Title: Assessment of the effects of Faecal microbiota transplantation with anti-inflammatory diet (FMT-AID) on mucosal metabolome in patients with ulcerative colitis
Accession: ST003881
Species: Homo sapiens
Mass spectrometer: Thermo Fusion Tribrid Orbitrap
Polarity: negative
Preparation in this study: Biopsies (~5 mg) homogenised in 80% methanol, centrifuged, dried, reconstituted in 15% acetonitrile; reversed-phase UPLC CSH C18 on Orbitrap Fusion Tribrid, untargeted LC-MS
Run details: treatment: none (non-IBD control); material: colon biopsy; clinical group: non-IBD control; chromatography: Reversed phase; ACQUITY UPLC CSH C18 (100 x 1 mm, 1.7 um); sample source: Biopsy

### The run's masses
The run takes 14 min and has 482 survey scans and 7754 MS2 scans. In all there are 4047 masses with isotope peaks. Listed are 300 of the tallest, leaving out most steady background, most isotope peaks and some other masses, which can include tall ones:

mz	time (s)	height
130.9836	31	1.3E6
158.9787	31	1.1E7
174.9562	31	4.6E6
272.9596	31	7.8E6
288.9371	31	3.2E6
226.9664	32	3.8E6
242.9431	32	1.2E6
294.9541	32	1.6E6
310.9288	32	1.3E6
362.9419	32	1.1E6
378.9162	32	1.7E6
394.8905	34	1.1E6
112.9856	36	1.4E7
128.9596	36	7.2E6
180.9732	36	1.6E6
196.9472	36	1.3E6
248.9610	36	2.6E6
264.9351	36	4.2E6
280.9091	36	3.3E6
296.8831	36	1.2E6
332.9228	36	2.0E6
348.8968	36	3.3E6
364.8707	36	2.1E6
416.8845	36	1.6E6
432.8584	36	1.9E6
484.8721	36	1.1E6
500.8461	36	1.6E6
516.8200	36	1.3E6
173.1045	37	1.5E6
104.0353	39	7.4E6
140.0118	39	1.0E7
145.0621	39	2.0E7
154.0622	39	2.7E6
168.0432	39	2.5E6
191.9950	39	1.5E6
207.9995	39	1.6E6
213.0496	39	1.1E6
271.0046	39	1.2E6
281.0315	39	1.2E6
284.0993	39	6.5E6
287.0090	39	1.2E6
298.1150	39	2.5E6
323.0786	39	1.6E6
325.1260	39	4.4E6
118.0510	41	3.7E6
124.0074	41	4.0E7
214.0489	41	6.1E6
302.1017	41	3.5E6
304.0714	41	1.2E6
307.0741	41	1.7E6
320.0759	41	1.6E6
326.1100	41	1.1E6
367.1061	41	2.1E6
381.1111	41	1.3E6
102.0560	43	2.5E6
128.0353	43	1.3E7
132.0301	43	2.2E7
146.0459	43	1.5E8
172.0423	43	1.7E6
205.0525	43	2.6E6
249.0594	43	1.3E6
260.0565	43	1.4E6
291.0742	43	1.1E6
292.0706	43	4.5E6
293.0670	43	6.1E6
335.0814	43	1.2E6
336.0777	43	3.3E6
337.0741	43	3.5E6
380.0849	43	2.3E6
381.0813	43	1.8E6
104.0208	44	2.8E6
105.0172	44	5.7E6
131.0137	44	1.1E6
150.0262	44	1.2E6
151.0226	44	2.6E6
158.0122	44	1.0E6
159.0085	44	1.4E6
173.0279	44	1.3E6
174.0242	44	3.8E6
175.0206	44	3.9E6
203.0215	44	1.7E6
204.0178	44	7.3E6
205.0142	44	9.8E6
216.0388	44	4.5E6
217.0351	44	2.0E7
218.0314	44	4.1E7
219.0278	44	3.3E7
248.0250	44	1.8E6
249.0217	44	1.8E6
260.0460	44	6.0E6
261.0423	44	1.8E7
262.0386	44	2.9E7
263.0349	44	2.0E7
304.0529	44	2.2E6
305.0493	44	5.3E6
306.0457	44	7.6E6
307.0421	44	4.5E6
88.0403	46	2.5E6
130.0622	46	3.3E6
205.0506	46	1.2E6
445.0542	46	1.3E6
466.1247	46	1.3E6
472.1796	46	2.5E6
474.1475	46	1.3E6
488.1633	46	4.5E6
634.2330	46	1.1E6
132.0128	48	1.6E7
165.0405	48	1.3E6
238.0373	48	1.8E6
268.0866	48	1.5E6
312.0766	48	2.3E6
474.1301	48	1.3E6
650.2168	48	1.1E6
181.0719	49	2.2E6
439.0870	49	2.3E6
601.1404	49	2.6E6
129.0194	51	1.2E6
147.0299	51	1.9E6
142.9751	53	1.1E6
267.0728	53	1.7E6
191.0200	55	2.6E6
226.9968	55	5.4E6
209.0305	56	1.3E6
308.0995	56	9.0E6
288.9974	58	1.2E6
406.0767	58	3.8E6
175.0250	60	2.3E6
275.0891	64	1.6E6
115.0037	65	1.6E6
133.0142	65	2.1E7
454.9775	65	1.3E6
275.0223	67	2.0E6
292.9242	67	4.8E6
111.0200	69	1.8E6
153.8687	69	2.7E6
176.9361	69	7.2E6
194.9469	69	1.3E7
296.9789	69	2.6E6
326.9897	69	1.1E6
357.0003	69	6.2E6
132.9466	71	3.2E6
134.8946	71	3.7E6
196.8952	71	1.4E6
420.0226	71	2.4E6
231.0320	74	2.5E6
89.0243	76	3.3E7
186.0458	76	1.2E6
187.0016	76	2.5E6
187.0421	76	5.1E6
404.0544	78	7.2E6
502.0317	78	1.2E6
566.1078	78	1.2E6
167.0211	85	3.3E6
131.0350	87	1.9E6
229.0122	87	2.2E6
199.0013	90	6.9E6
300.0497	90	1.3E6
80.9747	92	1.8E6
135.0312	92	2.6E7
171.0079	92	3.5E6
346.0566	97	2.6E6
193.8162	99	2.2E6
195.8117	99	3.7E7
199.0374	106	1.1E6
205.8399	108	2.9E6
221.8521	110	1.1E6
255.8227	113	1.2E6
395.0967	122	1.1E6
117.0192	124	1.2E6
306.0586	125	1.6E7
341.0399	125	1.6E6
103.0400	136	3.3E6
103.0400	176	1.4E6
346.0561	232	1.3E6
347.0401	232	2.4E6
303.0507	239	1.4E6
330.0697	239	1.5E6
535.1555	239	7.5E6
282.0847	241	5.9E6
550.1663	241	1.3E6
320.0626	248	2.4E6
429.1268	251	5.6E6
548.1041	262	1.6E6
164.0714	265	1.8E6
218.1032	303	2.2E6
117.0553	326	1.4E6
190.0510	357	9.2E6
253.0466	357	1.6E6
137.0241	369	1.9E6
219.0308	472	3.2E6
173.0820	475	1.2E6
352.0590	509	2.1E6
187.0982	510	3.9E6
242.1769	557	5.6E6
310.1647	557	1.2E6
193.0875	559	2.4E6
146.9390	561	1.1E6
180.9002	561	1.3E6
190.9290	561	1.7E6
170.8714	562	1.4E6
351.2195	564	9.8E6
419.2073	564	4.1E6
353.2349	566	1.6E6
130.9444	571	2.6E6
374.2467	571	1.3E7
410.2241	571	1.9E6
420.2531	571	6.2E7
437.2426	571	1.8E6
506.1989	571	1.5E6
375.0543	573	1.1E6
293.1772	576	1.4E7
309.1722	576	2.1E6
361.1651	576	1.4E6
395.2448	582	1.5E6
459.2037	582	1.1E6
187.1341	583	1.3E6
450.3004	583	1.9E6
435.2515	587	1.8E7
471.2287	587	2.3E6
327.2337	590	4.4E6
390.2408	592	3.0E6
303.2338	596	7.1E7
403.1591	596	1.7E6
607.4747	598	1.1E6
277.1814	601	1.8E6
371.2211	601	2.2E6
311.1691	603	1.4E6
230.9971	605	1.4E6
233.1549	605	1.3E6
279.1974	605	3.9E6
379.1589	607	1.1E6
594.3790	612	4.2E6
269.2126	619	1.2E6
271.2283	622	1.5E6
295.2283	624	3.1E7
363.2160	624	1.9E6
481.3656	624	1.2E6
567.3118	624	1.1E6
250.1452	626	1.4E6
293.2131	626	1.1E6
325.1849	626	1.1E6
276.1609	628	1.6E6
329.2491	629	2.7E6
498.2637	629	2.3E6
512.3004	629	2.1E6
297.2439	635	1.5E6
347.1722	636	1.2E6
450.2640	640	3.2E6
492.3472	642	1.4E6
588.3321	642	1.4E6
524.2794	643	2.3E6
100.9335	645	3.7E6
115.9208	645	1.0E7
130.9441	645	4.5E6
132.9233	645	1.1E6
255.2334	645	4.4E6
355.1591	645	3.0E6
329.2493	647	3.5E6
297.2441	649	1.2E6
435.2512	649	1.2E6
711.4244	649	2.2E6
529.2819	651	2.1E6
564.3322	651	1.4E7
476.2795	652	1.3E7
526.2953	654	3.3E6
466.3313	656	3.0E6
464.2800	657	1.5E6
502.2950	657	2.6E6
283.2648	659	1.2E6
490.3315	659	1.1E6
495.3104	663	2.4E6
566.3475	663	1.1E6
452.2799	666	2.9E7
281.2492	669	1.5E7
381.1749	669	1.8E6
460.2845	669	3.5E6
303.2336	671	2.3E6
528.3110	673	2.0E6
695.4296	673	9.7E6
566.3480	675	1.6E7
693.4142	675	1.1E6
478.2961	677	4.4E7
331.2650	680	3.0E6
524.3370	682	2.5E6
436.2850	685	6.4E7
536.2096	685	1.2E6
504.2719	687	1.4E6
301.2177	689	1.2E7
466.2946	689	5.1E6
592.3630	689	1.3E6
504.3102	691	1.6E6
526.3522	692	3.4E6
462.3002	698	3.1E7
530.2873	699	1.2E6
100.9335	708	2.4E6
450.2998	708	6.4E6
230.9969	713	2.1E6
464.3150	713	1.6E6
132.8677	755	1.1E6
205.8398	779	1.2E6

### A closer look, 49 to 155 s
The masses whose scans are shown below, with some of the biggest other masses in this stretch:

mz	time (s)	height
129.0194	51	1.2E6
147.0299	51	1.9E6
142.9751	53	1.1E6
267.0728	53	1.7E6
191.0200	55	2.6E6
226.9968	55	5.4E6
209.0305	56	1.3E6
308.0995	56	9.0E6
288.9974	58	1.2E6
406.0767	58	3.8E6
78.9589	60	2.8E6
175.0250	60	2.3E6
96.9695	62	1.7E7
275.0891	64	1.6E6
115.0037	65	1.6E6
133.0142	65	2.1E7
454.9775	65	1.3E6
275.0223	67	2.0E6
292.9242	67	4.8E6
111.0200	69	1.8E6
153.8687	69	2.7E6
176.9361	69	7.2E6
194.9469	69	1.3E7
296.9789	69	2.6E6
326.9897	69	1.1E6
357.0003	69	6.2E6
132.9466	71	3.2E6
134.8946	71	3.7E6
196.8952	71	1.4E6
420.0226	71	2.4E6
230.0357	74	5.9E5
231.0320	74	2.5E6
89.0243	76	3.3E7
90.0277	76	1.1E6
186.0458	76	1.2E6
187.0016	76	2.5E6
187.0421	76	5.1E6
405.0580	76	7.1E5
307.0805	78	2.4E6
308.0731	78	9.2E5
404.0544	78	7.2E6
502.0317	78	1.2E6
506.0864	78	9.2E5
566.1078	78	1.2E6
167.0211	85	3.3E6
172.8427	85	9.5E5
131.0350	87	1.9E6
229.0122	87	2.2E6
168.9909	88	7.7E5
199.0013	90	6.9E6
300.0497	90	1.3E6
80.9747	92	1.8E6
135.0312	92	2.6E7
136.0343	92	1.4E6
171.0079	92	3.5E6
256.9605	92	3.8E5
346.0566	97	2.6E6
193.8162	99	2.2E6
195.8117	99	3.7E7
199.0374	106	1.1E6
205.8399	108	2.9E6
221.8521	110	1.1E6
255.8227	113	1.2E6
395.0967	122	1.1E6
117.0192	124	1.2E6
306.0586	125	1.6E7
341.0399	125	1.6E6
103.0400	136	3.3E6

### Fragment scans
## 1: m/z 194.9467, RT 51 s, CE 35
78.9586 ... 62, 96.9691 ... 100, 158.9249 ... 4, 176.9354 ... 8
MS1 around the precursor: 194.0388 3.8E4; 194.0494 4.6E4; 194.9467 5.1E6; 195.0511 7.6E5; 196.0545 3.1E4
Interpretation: Likely inorganic or metal-containing ion. Confidence 0.80.

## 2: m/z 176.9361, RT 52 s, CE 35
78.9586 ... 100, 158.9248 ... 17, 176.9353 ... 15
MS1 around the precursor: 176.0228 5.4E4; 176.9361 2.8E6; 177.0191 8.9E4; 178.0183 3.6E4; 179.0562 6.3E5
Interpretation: Likely inorganic or metal-containing ion. This scan alone may not settle the call. Confidence 0.78.

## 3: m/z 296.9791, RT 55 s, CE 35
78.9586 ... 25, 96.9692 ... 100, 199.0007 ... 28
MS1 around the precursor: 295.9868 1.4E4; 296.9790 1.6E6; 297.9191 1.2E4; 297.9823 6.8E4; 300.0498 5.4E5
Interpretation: The ion is C4H11O11P2-. Confidence 0.98.
Assigned peaks: 199.0007 = C4H8O7P- (H3PO4 lost); 96.9692 = H2O4P-; 78.9586 = O3P-

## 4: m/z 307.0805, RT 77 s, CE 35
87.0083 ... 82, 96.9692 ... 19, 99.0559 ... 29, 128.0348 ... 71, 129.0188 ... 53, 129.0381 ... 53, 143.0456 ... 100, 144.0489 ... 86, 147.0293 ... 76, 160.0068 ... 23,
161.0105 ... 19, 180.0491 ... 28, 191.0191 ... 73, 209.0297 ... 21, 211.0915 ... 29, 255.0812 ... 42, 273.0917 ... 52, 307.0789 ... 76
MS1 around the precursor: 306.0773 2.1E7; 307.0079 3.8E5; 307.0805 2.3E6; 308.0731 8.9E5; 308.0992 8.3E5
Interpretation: Precursor loses H2S to 273.0917. Formula candidates: C11H19N2O4S2- 0.20. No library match.

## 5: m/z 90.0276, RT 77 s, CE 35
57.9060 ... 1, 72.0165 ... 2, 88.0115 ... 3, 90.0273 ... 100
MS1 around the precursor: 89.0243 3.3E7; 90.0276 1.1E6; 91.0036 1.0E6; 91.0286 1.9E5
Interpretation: Tentative composition C3H5O3-. What was isolated is the M+1 isotope of that ion.

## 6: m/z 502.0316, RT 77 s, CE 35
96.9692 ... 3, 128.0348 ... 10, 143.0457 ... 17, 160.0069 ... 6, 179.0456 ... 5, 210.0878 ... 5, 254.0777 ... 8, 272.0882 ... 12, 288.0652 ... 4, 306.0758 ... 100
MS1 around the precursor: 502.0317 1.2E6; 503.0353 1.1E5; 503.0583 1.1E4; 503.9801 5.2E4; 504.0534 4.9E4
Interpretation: Formula: undetermined. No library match.

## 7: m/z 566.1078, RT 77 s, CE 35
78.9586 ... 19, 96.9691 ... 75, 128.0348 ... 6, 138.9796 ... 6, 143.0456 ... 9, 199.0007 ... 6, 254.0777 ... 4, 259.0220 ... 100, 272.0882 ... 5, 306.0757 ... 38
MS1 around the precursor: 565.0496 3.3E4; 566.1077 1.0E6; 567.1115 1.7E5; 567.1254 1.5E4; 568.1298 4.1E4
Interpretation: Formula: undetermined. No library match.

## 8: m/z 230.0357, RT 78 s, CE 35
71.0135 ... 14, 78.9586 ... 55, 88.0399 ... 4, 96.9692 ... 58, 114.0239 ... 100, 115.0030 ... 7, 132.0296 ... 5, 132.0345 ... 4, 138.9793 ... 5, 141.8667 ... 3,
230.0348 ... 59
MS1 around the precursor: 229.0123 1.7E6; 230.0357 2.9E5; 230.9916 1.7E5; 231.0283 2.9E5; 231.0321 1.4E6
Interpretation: Formula candidates: C5H14NO5P2- 0.40; C6H14ClNO4P- 0.23. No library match.

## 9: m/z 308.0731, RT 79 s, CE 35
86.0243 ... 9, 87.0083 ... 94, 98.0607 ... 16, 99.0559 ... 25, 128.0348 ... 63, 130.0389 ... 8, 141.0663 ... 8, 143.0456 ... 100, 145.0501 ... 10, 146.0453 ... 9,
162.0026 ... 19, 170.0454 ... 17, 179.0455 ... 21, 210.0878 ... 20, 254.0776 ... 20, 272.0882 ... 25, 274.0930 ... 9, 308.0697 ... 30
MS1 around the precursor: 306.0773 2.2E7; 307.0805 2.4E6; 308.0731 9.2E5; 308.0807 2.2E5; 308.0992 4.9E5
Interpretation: Formula candidates: C9H14N3O9- 0.53. The first would be C9H15N3O9 as [M-H]-. If C9H14N3O9-: assigned product ions: 179.0455 C8H7N2O3-, 170.0454 C7H8NO4-, 146.0453 C5H8NO4-, 143.0456 C5H7N2O3-, 141.0663 C6H9N2O2-, 128.0348 C5H6NO3-, 99.0559 C4H7N2O-, 98.0607 C5H8NO-, 87.0083 C3H3O3-, 86.0243 C3H4NO2-. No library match.

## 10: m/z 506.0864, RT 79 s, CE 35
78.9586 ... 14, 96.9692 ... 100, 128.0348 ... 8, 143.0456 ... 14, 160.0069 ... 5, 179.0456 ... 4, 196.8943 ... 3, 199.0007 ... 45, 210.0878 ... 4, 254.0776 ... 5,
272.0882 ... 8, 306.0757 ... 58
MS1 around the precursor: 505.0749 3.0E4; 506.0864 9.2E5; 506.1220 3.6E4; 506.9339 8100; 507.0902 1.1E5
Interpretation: Formula candidates: C14H25N3O13PS- 0.64. The first would be C14H26N3O13PS as [M-H]-. If C14H25N3O13PS-: peaks explained: 210.0878 C9H12N3O3-, 199.0007 C4H8O7P-, 143.0456 C5H7N2O3-, 128.0348 C5H6NO3-, 96.9692 H2O4P-, 78.9586 O3P-. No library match.

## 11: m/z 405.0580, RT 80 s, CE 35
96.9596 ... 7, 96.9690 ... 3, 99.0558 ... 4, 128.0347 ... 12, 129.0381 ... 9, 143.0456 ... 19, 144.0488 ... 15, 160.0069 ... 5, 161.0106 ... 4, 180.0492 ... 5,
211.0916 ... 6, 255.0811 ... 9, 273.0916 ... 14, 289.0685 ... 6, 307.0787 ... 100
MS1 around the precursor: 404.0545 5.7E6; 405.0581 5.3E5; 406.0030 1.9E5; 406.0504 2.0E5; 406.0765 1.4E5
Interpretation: Precursor loses H3PO4 to 307.0787. Formula: undetermined. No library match.

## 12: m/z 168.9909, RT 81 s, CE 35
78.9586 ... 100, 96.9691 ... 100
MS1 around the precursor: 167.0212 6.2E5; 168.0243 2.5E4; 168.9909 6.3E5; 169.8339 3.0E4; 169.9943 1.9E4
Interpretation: [M-H]- of C3H7O6P; best candidate, uncertain: Glyceraldehyde 3-phosphate, O=CC(O)COP(=O)(O)O. Confidence 0.61.
Assigned peaks: 96.9691 = H2O4P- (C3H4O2 lost); 78.9586 = O3P- (C3H6O3 lost)
Candidates for C3H7O6P [M-H]-, with the chance of each: Glyceraldehyde 3-phosphate, O=CC(O)COP(=O)(O)O 61%; none of these 39%

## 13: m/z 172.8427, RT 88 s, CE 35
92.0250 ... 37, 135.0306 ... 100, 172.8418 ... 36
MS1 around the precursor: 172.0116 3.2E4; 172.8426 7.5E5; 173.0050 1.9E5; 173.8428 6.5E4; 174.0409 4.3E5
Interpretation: Likely inorganic or metal-containing ion. This scan alone may not settle the call. Confidence 0.78.

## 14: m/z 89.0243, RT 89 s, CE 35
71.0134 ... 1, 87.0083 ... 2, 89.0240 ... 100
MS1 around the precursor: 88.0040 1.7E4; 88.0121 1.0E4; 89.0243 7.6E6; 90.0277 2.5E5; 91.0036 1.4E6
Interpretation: C3H5O3-; most likely C3H6O3 as [M-H]-. No structure assigned.

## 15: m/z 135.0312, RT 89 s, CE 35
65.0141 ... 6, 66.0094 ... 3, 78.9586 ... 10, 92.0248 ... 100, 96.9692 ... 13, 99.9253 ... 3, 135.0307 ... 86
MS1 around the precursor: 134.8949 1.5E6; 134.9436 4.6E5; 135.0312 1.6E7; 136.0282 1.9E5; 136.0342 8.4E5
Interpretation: C5H4N4O, seen as [M-H]-. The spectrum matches Hypoxanthine, O=c1nc[nH]c2nc[nH]c12 (MSI level 2).
Assigned peaks: 135.0307 = C5H3N4O- precursor; 92.0248 = C4H2N3- (HNCO lost); 65.0141 = C3HN2- (C2H2N2O lost)

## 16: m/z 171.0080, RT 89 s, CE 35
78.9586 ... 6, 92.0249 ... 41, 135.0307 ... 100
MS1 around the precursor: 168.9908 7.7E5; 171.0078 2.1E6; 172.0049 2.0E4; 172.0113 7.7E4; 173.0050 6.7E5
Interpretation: Appears at about the same time as scan 15, and together they fit one molecule, C5H4N4O, as [M-H]- there and [M+Cl]- here. So this ion is probably C5H4ClN4O-.
Assigned peaks: 135.0307 = C5H3N4O- (HCl lost); 92.0249 = C4H2N3- (CH2ClNO lost)

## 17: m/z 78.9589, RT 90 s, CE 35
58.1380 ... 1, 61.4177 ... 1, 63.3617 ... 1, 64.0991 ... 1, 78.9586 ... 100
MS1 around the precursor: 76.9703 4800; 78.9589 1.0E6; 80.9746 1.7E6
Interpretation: The ion is O3P-. May be an in-source fragment.

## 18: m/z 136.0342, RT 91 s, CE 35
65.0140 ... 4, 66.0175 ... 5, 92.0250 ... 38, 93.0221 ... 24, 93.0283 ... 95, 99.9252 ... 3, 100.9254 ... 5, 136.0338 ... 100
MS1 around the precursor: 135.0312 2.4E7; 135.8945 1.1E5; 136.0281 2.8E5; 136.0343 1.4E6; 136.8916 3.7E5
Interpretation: The ion is C5H3N4O-. What was isolated is the M+1 isotope of that ion.

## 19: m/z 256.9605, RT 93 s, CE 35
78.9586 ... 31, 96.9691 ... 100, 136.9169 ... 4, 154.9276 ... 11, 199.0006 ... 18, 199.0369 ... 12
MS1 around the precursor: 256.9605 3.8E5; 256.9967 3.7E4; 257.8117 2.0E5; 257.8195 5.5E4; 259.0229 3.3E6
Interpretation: Likely inorganic or metal-containing ion. Confidence 0.80.

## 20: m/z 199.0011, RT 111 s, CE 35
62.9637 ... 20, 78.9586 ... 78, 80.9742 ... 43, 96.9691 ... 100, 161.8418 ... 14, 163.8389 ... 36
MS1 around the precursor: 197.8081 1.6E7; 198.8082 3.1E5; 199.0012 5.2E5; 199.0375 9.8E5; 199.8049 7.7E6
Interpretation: The ion is C4H8O7P-. Confidence 1.00.
Assigned peaks: 96.9691 = H2O4P- (C4H6O3 lost); 80.9742 = H2O3P- (C4H6O4 lost); 78.9586 = O3P- (C4H8O4 lost)

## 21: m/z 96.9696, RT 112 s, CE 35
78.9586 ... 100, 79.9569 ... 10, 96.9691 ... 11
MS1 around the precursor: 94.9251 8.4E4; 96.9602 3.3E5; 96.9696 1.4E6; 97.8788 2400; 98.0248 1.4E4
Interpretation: The ion is H2O4P-. May be an in-source fragment. Confidence 0.96.
Assigned peaks: 96.9691 = H2O4P- precursor; 78.9586 = O3P- (H2O lost)

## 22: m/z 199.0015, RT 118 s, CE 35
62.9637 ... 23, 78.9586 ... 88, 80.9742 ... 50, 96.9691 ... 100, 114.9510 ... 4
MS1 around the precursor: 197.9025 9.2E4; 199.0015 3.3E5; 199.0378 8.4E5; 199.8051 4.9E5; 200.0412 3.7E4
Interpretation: The ion is C4H8O7P-. Confidence 0.99.
Assigned peaks: 96.9691 = H2O4P- (C4H6O3 lost); 80.9742 = H2O3P- (C4H6O4 lost); 78.9586 = O3P- (C4H8O4 lost)
Candidates for C4H9O7P [M-H]-, with the chance of each: O=C(C(O)C(O)CO)P(=O)(O)O (in silico) 15%; [(2S)-2,3-dihydroxypropoxy]carbonylphosphonic acid, O=C(OCC(O)CO)P(=O)(O)O 7%; Erythrose 4-phosphate, O=CC(O)C(O)COP(=O)(O)O 4%; none of these 74%

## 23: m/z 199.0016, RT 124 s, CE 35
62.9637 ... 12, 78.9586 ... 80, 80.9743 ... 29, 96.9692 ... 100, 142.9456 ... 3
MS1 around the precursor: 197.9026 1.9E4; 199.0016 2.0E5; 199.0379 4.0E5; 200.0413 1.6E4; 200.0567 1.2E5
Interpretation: The ion is C4H8O7P-. Confidence 0.99.
Assigned peaks: 96.9692 = H2O4P- (C4H6O3 lost); 80.9743 = H2O3P- (C4H6O4 lost); 78.9586 = O3P- (C4H8O4 lost)
Candidates for C4H9O7P [M-H]-, with the chance of each: O=C(C(O)C(O)CO)P(=O)(O)O (in silico) 15%; [(2S)-2,3-dihydroxypropoxy]carbonylphosphonic acid, O=C(OCC(O)CO)P(=O)(O)O 7%; Erythrose 4-phosphate, O=CC(O)C(O)COP(=O)(O)O 4%; none of these 74%

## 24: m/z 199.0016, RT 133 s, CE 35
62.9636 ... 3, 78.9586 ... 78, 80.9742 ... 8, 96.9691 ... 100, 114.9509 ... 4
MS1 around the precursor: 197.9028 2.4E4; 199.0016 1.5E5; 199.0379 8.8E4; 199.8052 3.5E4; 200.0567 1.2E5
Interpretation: C4H8O7P-; most likely C4H9O7P as [M-H]-. No structure assigned. Confidence 1.00.
Assigned peaks: 96.9691 = H2O4P- (C4H6O3 lost); 80.9742 = H2O3P- (C4H6O4 lost); 78.9586 = O3P- (C4H8O4 lost)
Candidates for C4H9O7P [M-H]-, with the chance of each: Erythrose 4-phosphate, O=CC(O)C(O)COP(=O)(O)O 49%; phosphono 2,3-dihydroxybutanoate, CC(O)C(O)C(=O)OP(=O)(O)O 6%; none of these 45%

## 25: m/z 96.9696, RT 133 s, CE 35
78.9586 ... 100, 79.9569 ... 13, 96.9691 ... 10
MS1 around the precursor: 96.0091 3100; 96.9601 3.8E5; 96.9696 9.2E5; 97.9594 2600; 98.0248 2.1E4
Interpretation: The ion is H2O4P-. May be an in-source fragment. Confidence 0.94.
Assigned peaks: 96.9691 = H2O4P- precursor; 78.9586 = O3P- (H2O lost)

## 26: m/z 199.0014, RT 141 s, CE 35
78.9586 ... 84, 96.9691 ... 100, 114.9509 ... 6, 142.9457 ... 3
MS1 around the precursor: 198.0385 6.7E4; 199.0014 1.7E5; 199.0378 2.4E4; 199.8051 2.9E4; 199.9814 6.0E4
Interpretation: C4H8O7P-; most likely C4H9O7P as [M-H]-. No structure assigned. Confidence 1.00.
Assigned peaks: 96.9691 = H2O4P- (C4H6O3 lost); 78.9586 = O3P- (C4H8O4 lost)
Candidates for C4H9O7P [M-H]-, with the chance of each: Erythrose 4-phosphate, O=CC(O)C(O)COP(=O)(O)O 49%; phosphono 2,3-dihydroxybutanoate, CC(O)C(O)C(=O)OP(=O)(O)O 6%; none of these 45%

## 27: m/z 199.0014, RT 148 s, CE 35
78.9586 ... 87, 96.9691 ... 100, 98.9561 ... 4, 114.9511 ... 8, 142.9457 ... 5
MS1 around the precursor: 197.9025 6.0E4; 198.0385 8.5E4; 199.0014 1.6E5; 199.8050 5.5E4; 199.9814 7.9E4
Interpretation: C4H8O7P-; most likely C4H9O7P as [M-H]-. No structure assigned. Confidence 1.00.
Assigned peaks: 96.9691 = H2O4P- (C4H6O3 lost); 78.9586 = O3P- (C4H8O4 lost)
Candidates for C4H9O7P [M-H]-, with the chance of each: Erythrose 4-phosphate, O=CC(O)C(O)COP(=O)(O)O 49%; phosphono 2,3-dihydroxybutanoate, CC(O)C(O)C(=O)OP(=O)(O)O 6%; none of these 45%

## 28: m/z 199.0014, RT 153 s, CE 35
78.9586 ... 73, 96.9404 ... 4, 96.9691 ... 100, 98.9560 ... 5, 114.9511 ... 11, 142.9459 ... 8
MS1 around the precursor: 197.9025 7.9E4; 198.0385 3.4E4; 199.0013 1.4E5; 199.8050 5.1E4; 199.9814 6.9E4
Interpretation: C4H8O7P-; most likely C4H9O7P as [M-H]-. No structure assigned. Confidence 1.00.
Assigned peaks: 96.9691 = H2O4P- (C4H6O3 lost); 78.9586 = O3P- (C4H8O4 lost)
Candidates for C4H9O7P [M-H]-, with the chance of each: Erythrose 4-phosphate, O=CC(O)C(O)COP(=O)(O)O 49%; phosphono 2,3-dihydroxybutanoate, CC(O)C(O)C(=O)OP(=O)(O)O 6%; none of these 45%

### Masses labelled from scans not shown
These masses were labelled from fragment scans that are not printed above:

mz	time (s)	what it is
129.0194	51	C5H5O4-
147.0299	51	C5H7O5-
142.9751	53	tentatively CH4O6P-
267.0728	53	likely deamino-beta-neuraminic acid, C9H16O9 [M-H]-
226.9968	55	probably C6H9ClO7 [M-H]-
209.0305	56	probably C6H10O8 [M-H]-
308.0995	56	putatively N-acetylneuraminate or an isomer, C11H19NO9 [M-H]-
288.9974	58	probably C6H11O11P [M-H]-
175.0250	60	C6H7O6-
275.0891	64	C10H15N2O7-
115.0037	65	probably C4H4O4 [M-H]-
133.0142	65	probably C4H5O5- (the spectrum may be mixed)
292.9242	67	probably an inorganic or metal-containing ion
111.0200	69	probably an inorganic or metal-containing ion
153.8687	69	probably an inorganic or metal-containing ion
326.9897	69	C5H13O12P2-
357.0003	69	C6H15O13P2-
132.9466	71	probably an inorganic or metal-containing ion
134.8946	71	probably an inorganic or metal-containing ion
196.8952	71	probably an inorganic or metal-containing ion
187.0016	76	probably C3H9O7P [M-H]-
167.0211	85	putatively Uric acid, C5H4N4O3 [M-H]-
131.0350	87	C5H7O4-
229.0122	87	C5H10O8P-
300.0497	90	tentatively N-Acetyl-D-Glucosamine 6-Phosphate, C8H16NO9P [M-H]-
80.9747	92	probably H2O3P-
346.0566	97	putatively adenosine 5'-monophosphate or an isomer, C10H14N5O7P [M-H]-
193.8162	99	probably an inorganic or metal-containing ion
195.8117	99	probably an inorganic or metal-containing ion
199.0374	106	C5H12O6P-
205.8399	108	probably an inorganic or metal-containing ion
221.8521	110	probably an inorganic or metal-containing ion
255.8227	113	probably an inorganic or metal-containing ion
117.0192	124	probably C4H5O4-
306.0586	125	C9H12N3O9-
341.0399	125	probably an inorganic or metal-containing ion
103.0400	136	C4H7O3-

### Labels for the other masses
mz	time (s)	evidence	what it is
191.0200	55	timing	probably [M-H-H2O]- of the molecule that gives 209.0305 (C6H10O8)
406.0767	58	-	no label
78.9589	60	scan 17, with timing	O3P-, probably an in-source fragment of the molecule that gives 96.9695 (H2O4P-)
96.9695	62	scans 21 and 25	probably H2O4P-
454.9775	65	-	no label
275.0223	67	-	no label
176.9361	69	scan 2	probably an inorganic or metal-containing ion
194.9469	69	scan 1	probably an inorganic or metal-containing ion
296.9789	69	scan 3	C4H11O11P2-
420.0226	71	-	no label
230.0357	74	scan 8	no label
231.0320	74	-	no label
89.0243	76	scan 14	probably C3H6O3 [M-H]-
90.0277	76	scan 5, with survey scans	probably an isotope peak of 89.0243
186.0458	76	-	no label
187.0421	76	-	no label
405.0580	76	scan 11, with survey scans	probably an isotope peak of 404.0544
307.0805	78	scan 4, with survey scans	probably an isotope peak of 306.0773
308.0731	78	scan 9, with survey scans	probably an isotope peak of 306.0773
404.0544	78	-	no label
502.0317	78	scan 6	no label
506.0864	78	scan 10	no label
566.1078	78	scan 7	no label
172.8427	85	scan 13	probably an inorganic or metal-containing ion
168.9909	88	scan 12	tentatively Glyceraldehyde 3-phosphate, C3H7O6P [M-H]-
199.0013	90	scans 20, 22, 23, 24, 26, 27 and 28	probably C4H9O7P [M-H]-
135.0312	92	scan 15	putatively Hypoxanthine, C5H4N4O [M-H]-
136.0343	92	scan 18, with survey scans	probably an isotope peak of 135.0312
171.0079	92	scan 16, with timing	probably [M+Cl]- of the molecule that gives 135.0312 (putatively Hypoxanthine)
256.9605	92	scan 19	probably an inorganic or metal-containing ion
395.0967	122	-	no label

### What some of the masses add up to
- At 56 s, 2 masses probably come from one molecule, C6H10O8: 209.0305 [M-H]- and 191.0200 [M-H-H2O]-.
- At 92 s, 2 masses probably come from one molecule, putatively Hypoxanthine (C5H4N4O): 135.0312 [M-H]- and 171.0079 [M+Cl]-.